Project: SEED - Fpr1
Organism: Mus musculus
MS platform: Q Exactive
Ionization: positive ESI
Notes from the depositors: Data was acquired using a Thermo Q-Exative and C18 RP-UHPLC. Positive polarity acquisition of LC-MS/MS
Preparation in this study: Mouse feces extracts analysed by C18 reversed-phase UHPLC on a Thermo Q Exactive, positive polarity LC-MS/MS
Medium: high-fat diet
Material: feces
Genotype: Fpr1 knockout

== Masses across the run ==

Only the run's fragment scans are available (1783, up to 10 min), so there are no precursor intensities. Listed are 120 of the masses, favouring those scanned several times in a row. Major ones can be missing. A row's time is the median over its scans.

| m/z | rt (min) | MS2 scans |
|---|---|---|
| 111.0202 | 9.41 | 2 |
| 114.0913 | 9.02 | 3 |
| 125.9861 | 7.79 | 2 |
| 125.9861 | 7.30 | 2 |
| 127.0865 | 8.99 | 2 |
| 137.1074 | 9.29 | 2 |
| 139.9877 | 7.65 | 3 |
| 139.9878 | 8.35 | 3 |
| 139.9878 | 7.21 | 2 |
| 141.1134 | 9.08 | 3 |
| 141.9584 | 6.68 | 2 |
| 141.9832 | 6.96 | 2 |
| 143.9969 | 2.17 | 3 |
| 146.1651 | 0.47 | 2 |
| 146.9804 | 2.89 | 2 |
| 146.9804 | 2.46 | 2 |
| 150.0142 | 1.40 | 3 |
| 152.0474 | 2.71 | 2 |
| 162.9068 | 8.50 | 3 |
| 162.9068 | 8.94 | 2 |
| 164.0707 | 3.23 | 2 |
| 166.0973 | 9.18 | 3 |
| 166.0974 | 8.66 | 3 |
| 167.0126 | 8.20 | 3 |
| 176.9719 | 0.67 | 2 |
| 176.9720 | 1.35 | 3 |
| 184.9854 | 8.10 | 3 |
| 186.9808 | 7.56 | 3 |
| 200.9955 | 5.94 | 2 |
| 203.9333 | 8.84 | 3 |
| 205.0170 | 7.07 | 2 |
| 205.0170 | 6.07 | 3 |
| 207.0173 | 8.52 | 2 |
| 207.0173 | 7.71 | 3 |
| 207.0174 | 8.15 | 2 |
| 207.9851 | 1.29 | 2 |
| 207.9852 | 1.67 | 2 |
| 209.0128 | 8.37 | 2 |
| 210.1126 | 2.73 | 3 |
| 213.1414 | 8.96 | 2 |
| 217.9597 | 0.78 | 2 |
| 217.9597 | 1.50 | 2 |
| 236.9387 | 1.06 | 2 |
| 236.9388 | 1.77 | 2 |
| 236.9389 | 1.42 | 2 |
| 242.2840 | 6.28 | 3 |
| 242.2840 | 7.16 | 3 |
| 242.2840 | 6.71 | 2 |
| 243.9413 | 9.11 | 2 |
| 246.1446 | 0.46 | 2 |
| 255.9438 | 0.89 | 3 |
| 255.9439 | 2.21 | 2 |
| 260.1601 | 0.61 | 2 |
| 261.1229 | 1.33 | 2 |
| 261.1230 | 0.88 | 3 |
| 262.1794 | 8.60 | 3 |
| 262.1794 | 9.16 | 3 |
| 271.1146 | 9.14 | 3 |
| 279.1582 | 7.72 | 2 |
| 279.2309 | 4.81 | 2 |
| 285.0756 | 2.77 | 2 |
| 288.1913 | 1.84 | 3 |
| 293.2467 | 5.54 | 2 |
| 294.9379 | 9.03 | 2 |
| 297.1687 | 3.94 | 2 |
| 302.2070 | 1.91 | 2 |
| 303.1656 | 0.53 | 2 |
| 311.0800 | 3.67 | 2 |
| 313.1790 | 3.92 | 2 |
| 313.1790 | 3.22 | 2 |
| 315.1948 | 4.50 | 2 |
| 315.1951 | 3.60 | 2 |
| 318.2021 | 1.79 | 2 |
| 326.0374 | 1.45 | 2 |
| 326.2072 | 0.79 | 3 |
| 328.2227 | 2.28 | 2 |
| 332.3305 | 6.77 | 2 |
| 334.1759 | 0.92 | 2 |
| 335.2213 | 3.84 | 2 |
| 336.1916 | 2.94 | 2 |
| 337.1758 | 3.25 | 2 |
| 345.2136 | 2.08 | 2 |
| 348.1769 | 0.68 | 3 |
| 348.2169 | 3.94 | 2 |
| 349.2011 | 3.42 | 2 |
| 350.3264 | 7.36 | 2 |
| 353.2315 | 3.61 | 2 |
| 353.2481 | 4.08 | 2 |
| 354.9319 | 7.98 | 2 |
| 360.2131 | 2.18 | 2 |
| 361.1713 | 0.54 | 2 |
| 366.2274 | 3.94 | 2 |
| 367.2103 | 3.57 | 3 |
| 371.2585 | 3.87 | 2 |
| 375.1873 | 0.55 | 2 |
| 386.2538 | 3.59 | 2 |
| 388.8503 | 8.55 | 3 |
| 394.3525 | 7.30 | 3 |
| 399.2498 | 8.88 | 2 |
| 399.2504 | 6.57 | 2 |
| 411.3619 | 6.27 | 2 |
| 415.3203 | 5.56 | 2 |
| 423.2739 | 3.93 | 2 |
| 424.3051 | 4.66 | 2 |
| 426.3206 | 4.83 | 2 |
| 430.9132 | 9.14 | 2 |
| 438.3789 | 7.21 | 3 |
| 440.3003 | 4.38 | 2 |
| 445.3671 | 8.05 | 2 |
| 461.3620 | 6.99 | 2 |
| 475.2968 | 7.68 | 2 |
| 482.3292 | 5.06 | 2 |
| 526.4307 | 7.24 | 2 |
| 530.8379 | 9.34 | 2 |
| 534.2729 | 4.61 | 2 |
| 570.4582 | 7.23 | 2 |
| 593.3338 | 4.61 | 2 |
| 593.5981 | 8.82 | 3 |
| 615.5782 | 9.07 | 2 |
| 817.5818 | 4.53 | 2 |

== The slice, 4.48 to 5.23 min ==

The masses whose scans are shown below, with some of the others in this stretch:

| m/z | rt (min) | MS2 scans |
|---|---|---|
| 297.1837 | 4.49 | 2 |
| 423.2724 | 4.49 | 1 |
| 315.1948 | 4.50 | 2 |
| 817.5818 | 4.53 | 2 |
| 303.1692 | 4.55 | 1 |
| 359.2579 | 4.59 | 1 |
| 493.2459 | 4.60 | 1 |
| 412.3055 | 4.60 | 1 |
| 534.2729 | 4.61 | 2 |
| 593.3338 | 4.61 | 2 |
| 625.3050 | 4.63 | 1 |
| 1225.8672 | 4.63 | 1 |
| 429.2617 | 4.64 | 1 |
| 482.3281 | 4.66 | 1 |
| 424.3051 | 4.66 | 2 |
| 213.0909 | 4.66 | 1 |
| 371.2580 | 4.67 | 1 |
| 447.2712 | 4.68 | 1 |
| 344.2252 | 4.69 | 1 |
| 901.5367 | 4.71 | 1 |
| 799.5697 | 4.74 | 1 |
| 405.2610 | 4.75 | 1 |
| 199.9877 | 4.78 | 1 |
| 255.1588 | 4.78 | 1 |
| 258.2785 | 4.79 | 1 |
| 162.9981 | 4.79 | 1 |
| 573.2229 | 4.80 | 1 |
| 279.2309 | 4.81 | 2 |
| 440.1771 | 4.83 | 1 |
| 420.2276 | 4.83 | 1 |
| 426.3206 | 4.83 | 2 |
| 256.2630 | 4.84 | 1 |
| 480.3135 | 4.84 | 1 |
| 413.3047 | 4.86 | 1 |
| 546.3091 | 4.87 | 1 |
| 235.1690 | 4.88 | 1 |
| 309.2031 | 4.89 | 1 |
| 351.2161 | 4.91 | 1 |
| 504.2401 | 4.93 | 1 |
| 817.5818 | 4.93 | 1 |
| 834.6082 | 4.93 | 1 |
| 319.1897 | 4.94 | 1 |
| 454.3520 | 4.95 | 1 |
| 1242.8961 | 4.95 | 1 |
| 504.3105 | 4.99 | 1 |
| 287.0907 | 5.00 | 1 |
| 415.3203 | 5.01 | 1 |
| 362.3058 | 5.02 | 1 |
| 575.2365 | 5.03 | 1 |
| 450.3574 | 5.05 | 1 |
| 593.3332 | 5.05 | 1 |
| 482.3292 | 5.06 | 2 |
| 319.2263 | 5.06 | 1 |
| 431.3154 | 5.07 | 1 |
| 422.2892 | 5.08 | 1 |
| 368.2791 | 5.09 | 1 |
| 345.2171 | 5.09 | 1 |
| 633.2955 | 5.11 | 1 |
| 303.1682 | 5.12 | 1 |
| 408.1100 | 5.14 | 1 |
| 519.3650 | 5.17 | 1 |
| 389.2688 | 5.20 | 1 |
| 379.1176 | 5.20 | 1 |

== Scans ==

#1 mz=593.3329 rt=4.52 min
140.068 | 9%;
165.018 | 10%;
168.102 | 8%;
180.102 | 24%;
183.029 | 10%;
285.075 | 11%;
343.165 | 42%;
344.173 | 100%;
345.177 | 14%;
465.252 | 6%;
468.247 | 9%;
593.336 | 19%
Tentatively Urobilinogen, CCC1=C(C)C(Cc2[nH]c(Cc3[nH]c(CC4NC(=O)C(C)=C4CC)c(C)c3CCC(=O)O)c(CCC(=O)O)c2C)NC1=O (C33H44N4O6, [M+H]+). Likely class: Tetrapyrroles and derivatives.
Possible structures for C33H44N4O6 [M+H]+ (probability): Urobilinogen, CCC1=C(C)C(Cc2[nH]c(Cc3[nH]c(CC4NC(=O)C(C)=C4CC)c(C)c3CCC(=O)O)c(CCC(=O)O)c2C)NC1=O, p=0.57; CCC=C(C)C(Cc1[nH]c(C=C2N=C(CC3NC(=O)C(C)=C3CC)C(C)=C2CCC(=O)O)c(CCC(=O)O)c1C)NC=O, p=0.05; something else, p=0.38

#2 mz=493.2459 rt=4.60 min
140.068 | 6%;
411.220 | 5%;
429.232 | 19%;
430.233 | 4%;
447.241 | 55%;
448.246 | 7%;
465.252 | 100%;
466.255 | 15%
Losses from the precursor: CO to 465.252, CH2O2 to 447.241, CH2O2 + H2O to 429.232. Tentative formulas, best first: C25H38N2O6P+ 0.17. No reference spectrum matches.

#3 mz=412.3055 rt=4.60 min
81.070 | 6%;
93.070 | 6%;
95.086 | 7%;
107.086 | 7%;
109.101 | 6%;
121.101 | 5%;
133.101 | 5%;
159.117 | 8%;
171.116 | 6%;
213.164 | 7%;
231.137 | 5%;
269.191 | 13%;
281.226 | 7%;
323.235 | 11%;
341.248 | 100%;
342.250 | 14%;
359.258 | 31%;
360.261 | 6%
Tentatively Norcholic acid, CC(CC(=O)O)C1CCC2C3C(O)CC4CC(O)CCC4(C)C3CC(O)C12C (C23H38O5, [M+NH4]+). Likely class: Steroids and steroid derivatives.
Possible structures for C23H38O5 [M+NH4]+ (probability): Norcholic acid, CC(CC(=O)O)C1CCC2C3C(O)CC4CC(O)CCC4(C)C3CC(O)C12C, p=0.52; CC(CCC(=O)O)C1CCC2C1C(O)CC1C2C(O)CC2CC(O)CCC21C, p=0.08; CC(CCC(=O)O)C1CCC2C3C(O)CC4CC(O)CCC4C3CC(O)C12C, p=0.05; Noravicholic acid, CC(CC(=O)O)C1C(O)CC2C3C(O)CC4CC(O)CCC4(C)C3CCC21C, p=0.04; CC(CCC(=O)O)C1C(O)CC2C1CCC1C2C(O)CC2CC(O)CCC21C, p=0.04; something else, p=0.27

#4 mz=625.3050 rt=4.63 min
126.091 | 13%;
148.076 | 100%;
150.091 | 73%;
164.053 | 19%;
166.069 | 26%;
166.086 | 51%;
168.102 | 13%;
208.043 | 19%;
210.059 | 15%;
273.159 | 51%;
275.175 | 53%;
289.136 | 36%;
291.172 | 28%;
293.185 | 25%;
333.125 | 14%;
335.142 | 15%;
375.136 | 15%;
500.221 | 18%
Assigned product ions: 150.091 C9H12NO+, 148.076 C9H10NO+. Ion C33H45N4O6S+, likely [M+H]+ of C33H44N4O6S; structure open. Likely class: Tetrapyrroles and derivatives.

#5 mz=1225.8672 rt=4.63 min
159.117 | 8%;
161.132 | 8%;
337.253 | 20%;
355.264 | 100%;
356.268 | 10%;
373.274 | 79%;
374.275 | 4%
Fragments with one fitting formula: 161.132 C12H17+, 159.117 C12H15+. No confident formula. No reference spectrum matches.

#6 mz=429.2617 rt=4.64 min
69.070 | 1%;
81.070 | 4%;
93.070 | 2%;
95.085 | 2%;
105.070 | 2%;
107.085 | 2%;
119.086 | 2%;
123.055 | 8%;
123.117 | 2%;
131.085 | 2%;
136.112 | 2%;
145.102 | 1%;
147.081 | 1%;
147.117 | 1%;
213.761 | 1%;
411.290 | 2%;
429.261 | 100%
Ion C24H38NaO5+, likely [M+Na]+ of C24H38O5; structure open. This scan alone may not settle the call.
Possible structures for C24H38O5 [M+Na]+ (probability): 3-Dehydrocholic acid, CC(CCC(=O)O)C1CCC2C3C(O)CC4CC(=O)CCC4(C)C3CC(O)C12C, p=0.21; 3alpha,6beta,7beta-Trihydroxy-5beta-chol-22-en-24-oic Acid, CC(C=CC(=O)O)C1CCC2C3C(O)C(O)C4CC(O)CCC4(C)C3CCC12C, p=0.05; something else, p=0.74

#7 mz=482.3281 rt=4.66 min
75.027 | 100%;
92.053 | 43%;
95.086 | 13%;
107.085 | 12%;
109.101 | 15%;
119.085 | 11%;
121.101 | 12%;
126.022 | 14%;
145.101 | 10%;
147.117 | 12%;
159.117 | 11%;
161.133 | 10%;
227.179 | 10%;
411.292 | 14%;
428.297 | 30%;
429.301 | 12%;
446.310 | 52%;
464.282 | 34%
Losses from the precursor: 3 H2O to 428.297. Best ion formula, uncertain: C27H48NO4S+. This scan alone may not settle the call.
Possible structures for C27H47NO4S [M+H]+ (probability): CSCCNC(=O)CCC(C)C1CCC2C3C(O)CC4CC(O)CCC4(C)C3CC(O)C12C, p=0.21; CSCCNC(=O)CCC(C)C1CCC2C3C(O)C(O)C4CC(O)CCC4(C)C3CCC12C, p=0.07; something else, p=0.72

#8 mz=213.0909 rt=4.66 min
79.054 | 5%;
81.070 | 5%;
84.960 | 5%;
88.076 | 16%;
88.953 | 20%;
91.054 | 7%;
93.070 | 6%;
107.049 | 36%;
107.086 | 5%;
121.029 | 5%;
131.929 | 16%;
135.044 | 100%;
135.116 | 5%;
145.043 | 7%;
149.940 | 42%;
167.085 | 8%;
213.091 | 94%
Losses from the precursor: C6H6 to 135.044. Fragment formulas: 167.085 C13H11+, 135.044 C8H7O2+, 107.049 C7H7O+. Tentatively Pinosylvin, Oc1cc(O)cc(C=Cc2ccccc2)c1 (C14H12O2, [M+H]+). Likely class: Stilbenes.
Possible structures for C14H12O2 [M+H]+ (probability): Pinosylvin, Oc1cc(O)cc(C=Cc2ccccc2)c1, p=0.67; 4-[(E)-2-phenylethenyl]benzene-1,2-diol, Oc1ccc(C=Cc2ccccc2)cc1O, p=0.04; something else, p=0.29

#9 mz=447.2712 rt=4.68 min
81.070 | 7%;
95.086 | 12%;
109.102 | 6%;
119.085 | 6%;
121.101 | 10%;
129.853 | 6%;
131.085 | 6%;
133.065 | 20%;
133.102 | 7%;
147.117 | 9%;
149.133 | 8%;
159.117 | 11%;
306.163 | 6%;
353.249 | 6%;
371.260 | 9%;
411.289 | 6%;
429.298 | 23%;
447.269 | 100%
Fragments with one fitting formula: 159.117 C12H15+, 149.133 C11H17+, 147.117 C11H15+, 121.101 C9H13+, 95.086 C7H11+. No confident formula. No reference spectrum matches.

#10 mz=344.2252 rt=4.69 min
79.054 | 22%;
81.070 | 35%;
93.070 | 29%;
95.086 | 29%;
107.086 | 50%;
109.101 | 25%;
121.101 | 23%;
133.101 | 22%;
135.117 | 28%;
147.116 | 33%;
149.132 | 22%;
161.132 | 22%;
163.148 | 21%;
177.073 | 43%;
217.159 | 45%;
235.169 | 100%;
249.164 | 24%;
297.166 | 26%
Best ion formula, uncertain: C18H34NO3S+. This ion alone may not settle the call.

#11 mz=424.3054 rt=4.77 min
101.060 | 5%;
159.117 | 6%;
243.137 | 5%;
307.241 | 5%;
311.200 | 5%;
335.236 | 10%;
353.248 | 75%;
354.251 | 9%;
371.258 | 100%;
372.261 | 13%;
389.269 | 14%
Appears at about the same time as scan 6, and the two masses fit one molecule, C24H38O5, as [M+Na]+ there and [M+NH4]+ here. Losses from the precursor: H2O + NH3 to 389.269. [M+NH4]+ of C24H38O5; probably 3-alpha-7-beta-12-keto, CC(CCC(=O)O)C1CCC2C3C(O)CC4CC(O)CCC4(C)C3CC(=O)C12C or a near isomer. Likely class: Steroids and steroid derivatives.
Possible structures for C24H38O5 [M+NH4]+ (probability): 3-alpha-7-beta-12-keto, CC(CCC(=O)O)C1CCC2C3C(O)CC4CC(O)CCC4(C)C3CC(=O)C12C, p=0.29; CC(CCC(=O)O)C1CCC2C3C(=O)C(O)C4CC(O)CCC4(C)C3CCC12C, p=0.05; 3alpha,12beta-Dihydroxy-11-oxo-5beta-cholan-24-oic Acid, CC(CCC(=O)O)C1CCC2C3CCC4CC(O)CCC4(C)C3C(=O)C(O)C12C, p=0.04; CC(CCC(=O)O)C1CCC2C3OC(=O)CC4CC(O)CCC4(C)C3CCC12C, p=0.03; CC(CCC(=O)O)C1CC(=O)C2C3CCC4CC(O)CCC4(C)C3CC(O)C12C, p=0.03; something else, p=0.56

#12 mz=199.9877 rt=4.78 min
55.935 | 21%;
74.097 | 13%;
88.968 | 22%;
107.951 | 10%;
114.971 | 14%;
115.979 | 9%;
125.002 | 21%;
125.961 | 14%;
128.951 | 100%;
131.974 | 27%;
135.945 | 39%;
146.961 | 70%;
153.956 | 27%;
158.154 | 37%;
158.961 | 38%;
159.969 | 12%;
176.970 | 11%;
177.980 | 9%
Likely inorganic or metal-containing ion.

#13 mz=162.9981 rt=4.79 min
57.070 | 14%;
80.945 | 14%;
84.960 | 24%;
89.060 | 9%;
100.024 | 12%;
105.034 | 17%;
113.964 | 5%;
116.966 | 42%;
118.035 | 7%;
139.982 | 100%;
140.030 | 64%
Likely inorganic or metal-containing ion.

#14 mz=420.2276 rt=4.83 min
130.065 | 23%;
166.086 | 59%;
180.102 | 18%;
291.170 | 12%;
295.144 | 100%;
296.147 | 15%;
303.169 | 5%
Assigned ions: 303.169 C17H23N2O3+, 295.144 C18H19N2O2+, 291.170 C16H23N2O3+, 180.102 C10H14NO2+, 166.086 C9H12NO2+, 130.065 C9H8N+. Best ion formula, uncertain: C25H30N3O3+.

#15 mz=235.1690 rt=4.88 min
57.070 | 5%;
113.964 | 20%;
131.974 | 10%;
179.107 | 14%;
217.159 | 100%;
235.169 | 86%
Losses from the precursor: H2O to 217.159, C4H8 to 179.107. The ion is C15H23O2+. This scan alone may not settle the call.

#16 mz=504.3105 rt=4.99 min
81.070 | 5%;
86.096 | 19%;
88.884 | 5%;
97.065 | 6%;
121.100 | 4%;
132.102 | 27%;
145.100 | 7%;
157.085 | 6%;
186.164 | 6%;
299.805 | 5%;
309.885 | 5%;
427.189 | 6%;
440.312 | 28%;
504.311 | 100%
Ion C27H47NNaO4S+, likely [M+Na]+ of C27H47NO4S; structure open. Likely class: Steroids and steroid derivatives. This ion alone may not settle the call.

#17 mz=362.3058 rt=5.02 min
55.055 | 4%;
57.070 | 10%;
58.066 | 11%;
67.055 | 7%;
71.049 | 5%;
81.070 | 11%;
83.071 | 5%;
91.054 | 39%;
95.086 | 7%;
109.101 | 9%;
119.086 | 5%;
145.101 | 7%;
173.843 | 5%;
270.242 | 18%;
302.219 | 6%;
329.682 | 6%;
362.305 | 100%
Fragment formulas: 270.242 C16H32NO2+, 109.101 C8H13+, 91.054 C7H7+, 81.070 C6H9+, 58.066 C3H8N+, 57.070 C4H9+. [M]+ of C23H40NO2; probably C[N+](C)(CCCCCCCCCCCCCC(=O)O)Cc1ccccc1 or a near isomer. Likely class: Benzene and substituted derivatives.

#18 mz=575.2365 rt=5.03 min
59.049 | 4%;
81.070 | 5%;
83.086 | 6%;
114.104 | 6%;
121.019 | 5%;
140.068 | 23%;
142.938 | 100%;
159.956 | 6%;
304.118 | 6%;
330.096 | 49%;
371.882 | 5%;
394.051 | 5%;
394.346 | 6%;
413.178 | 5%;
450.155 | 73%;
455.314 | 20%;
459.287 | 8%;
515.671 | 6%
Fragments with one fitting formula: 83.086 C6H11+, 81.070 C6H9+. No confident formula. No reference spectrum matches.

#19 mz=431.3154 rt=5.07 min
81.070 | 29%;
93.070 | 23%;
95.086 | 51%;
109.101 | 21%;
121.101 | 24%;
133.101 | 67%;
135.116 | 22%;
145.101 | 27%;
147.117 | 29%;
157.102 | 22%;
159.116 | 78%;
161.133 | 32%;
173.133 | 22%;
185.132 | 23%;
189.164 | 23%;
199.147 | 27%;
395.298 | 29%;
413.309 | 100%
Peaks explained: 161.133 C12H17+, 159.116 C12H15+, 133.101 C10H13+, 95.086 C7H11+. The ion is C27H43O4+. Likely class: Steroids and steroid derivatives.

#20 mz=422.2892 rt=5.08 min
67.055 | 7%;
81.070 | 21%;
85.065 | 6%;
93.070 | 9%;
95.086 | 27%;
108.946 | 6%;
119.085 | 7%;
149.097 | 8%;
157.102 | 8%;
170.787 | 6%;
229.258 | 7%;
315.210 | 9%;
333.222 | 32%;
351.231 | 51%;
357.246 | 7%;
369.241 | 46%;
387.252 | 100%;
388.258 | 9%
Ion C24H40NO5+, likely [M+NH4]+ of C24H36O5; structure open. Likely class: Steroids and steroid derivatives.
Possible structures for C24H36O5 [M+NH4]+ (probability): 3a-7,12-diketo-cholanic-acid, CC(CCC(=O)O)C1CCC2C3C(=O)CC4CC(O)CCC4(C)C3CC(=O)C12C, p=0.19; 3alpha,12alpha-Dihydroxy-6-oxo-5beta-chol-7-en-24-oic Acid, CC(CCC(=O)O)C1CCC2C3=CC(=O)C4CC(O)CCC4(C)C3CC(O)C21C, p=0.07; 6,7-diketolithocholic acid, CC(CCC(=O)O)C1CCC2C3C(=O)C(=O)C4CC(O)CCC4(C)C3CCC12C, p=0.04; 2beta,3beta-Dihydroxy-6-oxo-5alpha-chol-7-en-24-oic acid, CC(CCC(=O)O)C1CCC2C3=CC(=O)C4CC(O)C(O)CC4(C)C3CCC21C, p=0.03; something else, p=0.67

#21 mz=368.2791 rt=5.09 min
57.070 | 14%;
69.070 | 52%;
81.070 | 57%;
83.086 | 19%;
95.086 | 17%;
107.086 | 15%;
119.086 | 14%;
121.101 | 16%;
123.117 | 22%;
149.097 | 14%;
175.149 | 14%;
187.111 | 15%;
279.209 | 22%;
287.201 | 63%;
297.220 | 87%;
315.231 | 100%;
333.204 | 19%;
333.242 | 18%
Assigned ions: 315.231 C21H31O2+, 287.201 C19H27O2+. Ion C21H38NO4+, likely [M+NH4]+ of C21H34O4; structure open.
Possible structures for C21H34O4 [M+NH4]+ (probability): Isocarbacyclin, CCCCCC(O)C=CC1C(O)CC2C=C(CCCCC(=O)O)CC21, p=0.26; 5-trans U-46619, CCCCCC(O)C=CC1C2CC(CO2)C1CC=CCCCC(=O)O, p=0.11; Tetrahydrocorticosterone, CC12CC(O)C3C(CCC4CC(O)CCC43C)C1CCC2C(=O)CO, p=0.07; 9-Deoxy-9-methylene-PGE2, C=C1CC(O)C(C=CC(O)CCCCC)C1CC=CCCCC(=O)O, p=0.06; 5-trans U-44069, CCCCCC(O)C=CC1C2COC(C2)C1CC=CCCCC(=O)O, p=0.04; something else, p=0.46

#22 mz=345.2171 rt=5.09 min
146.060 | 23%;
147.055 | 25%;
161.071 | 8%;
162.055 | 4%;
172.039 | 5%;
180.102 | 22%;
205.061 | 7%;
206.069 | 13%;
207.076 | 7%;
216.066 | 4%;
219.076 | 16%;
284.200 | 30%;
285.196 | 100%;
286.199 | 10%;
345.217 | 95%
Assigned ions: 285.196 C18H25N2O+, 284.200 C19H26NO+, 147.055 C8H7N2O+, 146.060 C9H8NO+. Ion C20H29N2O3+, likely [M+H]+ of C20H28N2O3; structure open.

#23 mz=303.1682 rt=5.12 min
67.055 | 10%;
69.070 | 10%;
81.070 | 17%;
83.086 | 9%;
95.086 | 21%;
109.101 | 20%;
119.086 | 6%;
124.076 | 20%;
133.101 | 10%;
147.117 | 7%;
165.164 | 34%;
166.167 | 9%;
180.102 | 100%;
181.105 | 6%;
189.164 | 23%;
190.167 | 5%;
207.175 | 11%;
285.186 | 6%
Fragments with one fitting formula: 165.164 C12H21+, 124.076 C7H10NO+, 109.101 C8H13+, 95.086 C7H11+, 81.070 C6H9+. No confident formula. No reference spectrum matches.

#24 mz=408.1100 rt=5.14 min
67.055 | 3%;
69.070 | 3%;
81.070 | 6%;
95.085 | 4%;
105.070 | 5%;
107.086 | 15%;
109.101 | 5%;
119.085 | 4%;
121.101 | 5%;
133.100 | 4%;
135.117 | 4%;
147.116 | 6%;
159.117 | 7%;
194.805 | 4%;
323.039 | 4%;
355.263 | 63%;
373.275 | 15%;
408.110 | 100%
The ion is C18H19N5NaO3S+. This ion alone may not settle the call.

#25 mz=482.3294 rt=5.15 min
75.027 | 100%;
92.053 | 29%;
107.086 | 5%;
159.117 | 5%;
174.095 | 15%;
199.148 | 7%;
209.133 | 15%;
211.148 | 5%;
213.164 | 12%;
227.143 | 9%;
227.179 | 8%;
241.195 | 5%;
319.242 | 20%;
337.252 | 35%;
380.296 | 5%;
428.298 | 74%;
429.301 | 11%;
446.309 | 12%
Comes out with scan 16, and together they fit one molecule, C27H47NO4S, as [M+Na]+ there and [M+H]+ here. So this ion is probably C27H48NO4S+.
Possible structures for C27H47NO4S [M+H]+ (probability): CSCCNC(=O)CCC(C)C1CCC2C3C(O)CC4CC(O)CCC4(C)C3CC(O)C12C, p=0.45; CSCCNC(=O)CCC(C)C1CCC2C3C(O)C(O)C4CC(O)CCC4(C)C3CCC12C, p=0.14; CSCCNC(=O)CCC(C)C1C(O)CC2C3C(O)CC4CC(O)CCC4(C)C3CCC21C (in silico), p=0.03; something else, p=0.38

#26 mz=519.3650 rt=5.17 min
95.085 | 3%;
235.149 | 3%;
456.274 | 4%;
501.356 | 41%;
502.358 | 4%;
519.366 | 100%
The ion is C29H52NaO6+.

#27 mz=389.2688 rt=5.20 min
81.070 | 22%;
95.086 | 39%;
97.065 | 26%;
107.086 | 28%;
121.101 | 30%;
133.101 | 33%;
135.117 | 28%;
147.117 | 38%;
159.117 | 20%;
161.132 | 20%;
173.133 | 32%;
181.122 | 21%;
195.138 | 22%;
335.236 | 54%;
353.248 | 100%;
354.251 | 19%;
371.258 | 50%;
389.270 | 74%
The ion is C24H37O4+. Likely class: Steroids and steroid derivatives.

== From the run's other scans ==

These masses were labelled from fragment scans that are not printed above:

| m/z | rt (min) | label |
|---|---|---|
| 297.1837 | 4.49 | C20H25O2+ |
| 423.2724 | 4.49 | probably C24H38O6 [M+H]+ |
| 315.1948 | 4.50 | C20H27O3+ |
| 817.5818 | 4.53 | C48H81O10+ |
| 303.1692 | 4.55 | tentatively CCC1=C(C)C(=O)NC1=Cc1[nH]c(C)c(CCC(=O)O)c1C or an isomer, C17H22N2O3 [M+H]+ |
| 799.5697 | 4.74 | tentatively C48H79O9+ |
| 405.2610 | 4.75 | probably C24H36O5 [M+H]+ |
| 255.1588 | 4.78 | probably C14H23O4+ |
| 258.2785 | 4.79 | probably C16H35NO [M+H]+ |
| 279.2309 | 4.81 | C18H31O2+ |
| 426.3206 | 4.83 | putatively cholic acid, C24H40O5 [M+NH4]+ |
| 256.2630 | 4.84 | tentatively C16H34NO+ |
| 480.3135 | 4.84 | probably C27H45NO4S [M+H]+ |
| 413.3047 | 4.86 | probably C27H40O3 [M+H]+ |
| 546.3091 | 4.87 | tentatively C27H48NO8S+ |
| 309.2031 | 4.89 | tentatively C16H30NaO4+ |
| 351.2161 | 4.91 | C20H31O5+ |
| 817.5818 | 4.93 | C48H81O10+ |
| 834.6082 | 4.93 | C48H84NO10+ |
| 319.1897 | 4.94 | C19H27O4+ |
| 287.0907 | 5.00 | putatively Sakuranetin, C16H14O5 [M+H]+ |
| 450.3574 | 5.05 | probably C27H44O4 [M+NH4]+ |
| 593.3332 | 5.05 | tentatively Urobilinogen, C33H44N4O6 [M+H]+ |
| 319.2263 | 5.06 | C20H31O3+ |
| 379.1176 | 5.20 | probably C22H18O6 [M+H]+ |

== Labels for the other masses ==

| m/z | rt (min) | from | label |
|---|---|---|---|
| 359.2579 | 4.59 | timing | probably [M+H-2H2O]+ of the molecule that gives 412.3055 (tentatively Norcholic acid) |
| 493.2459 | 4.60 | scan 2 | unknown |
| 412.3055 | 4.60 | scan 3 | tentatively Norcholic acid, C23H38O5 [M+NH4]+ |
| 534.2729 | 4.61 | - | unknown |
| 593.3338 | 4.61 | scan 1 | tentatively Urobilinogen, C33H44N4O6 [M+H]+ |
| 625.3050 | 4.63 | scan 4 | probably C33H44N4O6S [M+H]+ |
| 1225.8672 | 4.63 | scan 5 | unknown |
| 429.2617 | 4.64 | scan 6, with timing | probably [M+Na]+ of the molecule that gives 424.3051 (likely 3-alpha-7-beta-12-keto or an isomer) |
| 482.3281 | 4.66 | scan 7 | tentatively C27H48NO4S+ |
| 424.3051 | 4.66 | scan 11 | likely 3-alpha-7-beta-12-keto or an isomer, C24H38O5 [M+NH4]+ |
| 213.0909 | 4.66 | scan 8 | tentatively Pinosylvin, C14H12O2 [M+H]+ |
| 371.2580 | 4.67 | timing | probably [M+H-2H2O]+ of the molecule that gives 424.3051 (likely 3-alpha-7-beta-12-keto or an isomer) |
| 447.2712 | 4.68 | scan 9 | unknown |
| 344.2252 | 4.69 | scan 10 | tentatively C18H34NO3S+ |
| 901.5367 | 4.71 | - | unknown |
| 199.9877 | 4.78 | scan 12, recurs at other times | probably an inorganic or metal-containing ion (perhaps background, or a peak's tail) |
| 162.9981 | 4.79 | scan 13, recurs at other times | probably an inorganic or metal-containing ion (perhaps background, or a peak's tail) |
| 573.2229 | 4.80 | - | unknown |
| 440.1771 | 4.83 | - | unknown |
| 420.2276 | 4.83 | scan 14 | tentatively C25H30N3O3+ |
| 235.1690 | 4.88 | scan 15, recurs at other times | probably C15H23O2+ (perhaps background, or a peak's tail) |
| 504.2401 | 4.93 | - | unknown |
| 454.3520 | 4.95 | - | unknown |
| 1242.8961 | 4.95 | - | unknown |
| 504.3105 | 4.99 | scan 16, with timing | probably [M+Na]+ of the molecule that gives 482.3292 (C27H47NO4S) |
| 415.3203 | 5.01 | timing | probably [M+H-H2O]+ of the molecule that gives 450.3574 (C27H44O4) |
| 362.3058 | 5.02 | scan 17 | likely C[N+](C)(CCCCCCCCCCCCCC(=O)O)Cc1ccccc1 or an isomer, C23H40NO2 [M]+ |
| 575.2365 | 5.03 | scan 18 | unknown |
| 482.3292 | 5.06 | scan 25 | probably C27H47NO4S [M+H]+ |
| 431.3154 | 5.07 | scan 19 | C27H43O4+ |
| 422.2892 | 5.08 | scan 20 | probably C24H36O5 [M+NH4]+ |
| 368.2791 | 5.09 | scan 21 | probably C21H34O4 [M+NH4]+ |
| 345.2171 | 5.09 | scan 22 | probably C20H28N2O3 [M+H]+ |
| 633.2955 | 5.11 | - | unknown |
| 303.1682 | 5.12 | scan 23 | unknown |
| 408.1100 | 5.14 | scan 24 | probably C18H19N5NaO3S+ |
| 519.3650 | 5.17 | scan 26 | C29H52NaO6+ |
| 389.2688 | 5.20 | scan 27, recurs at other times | C24H37O4+ (perhaps background, or a peak's tail) |

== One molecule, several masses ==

- At 4.60 min, 2 masses probably come from one molecule, tentatively Norcholic acid (C23H38O5): 412.3055 [M+NH4]+ and 359.2579 [M+H-2H2O]+.
- At 4.66 min, 3 masses probably come from one molecule, likely 3-alpha-7-beta-12-keto or an isomer (C24H38O5): 424.3051 [M+NH4]+, 429.2617 [M+Na]+ and 371.2580 [M+H-2H2O]+.
- At 5.05 min, 2 masses probably come from one molecule, C27H44O4: 450.3574 [M+NH4]+ and 415.3203 [M+H-H2O]+.
- At 5.06 min, 2 masses probably come from one molecule, C27H47NO4S: 482.3292 [M+H]+ and 504.3105 [M+Na]+.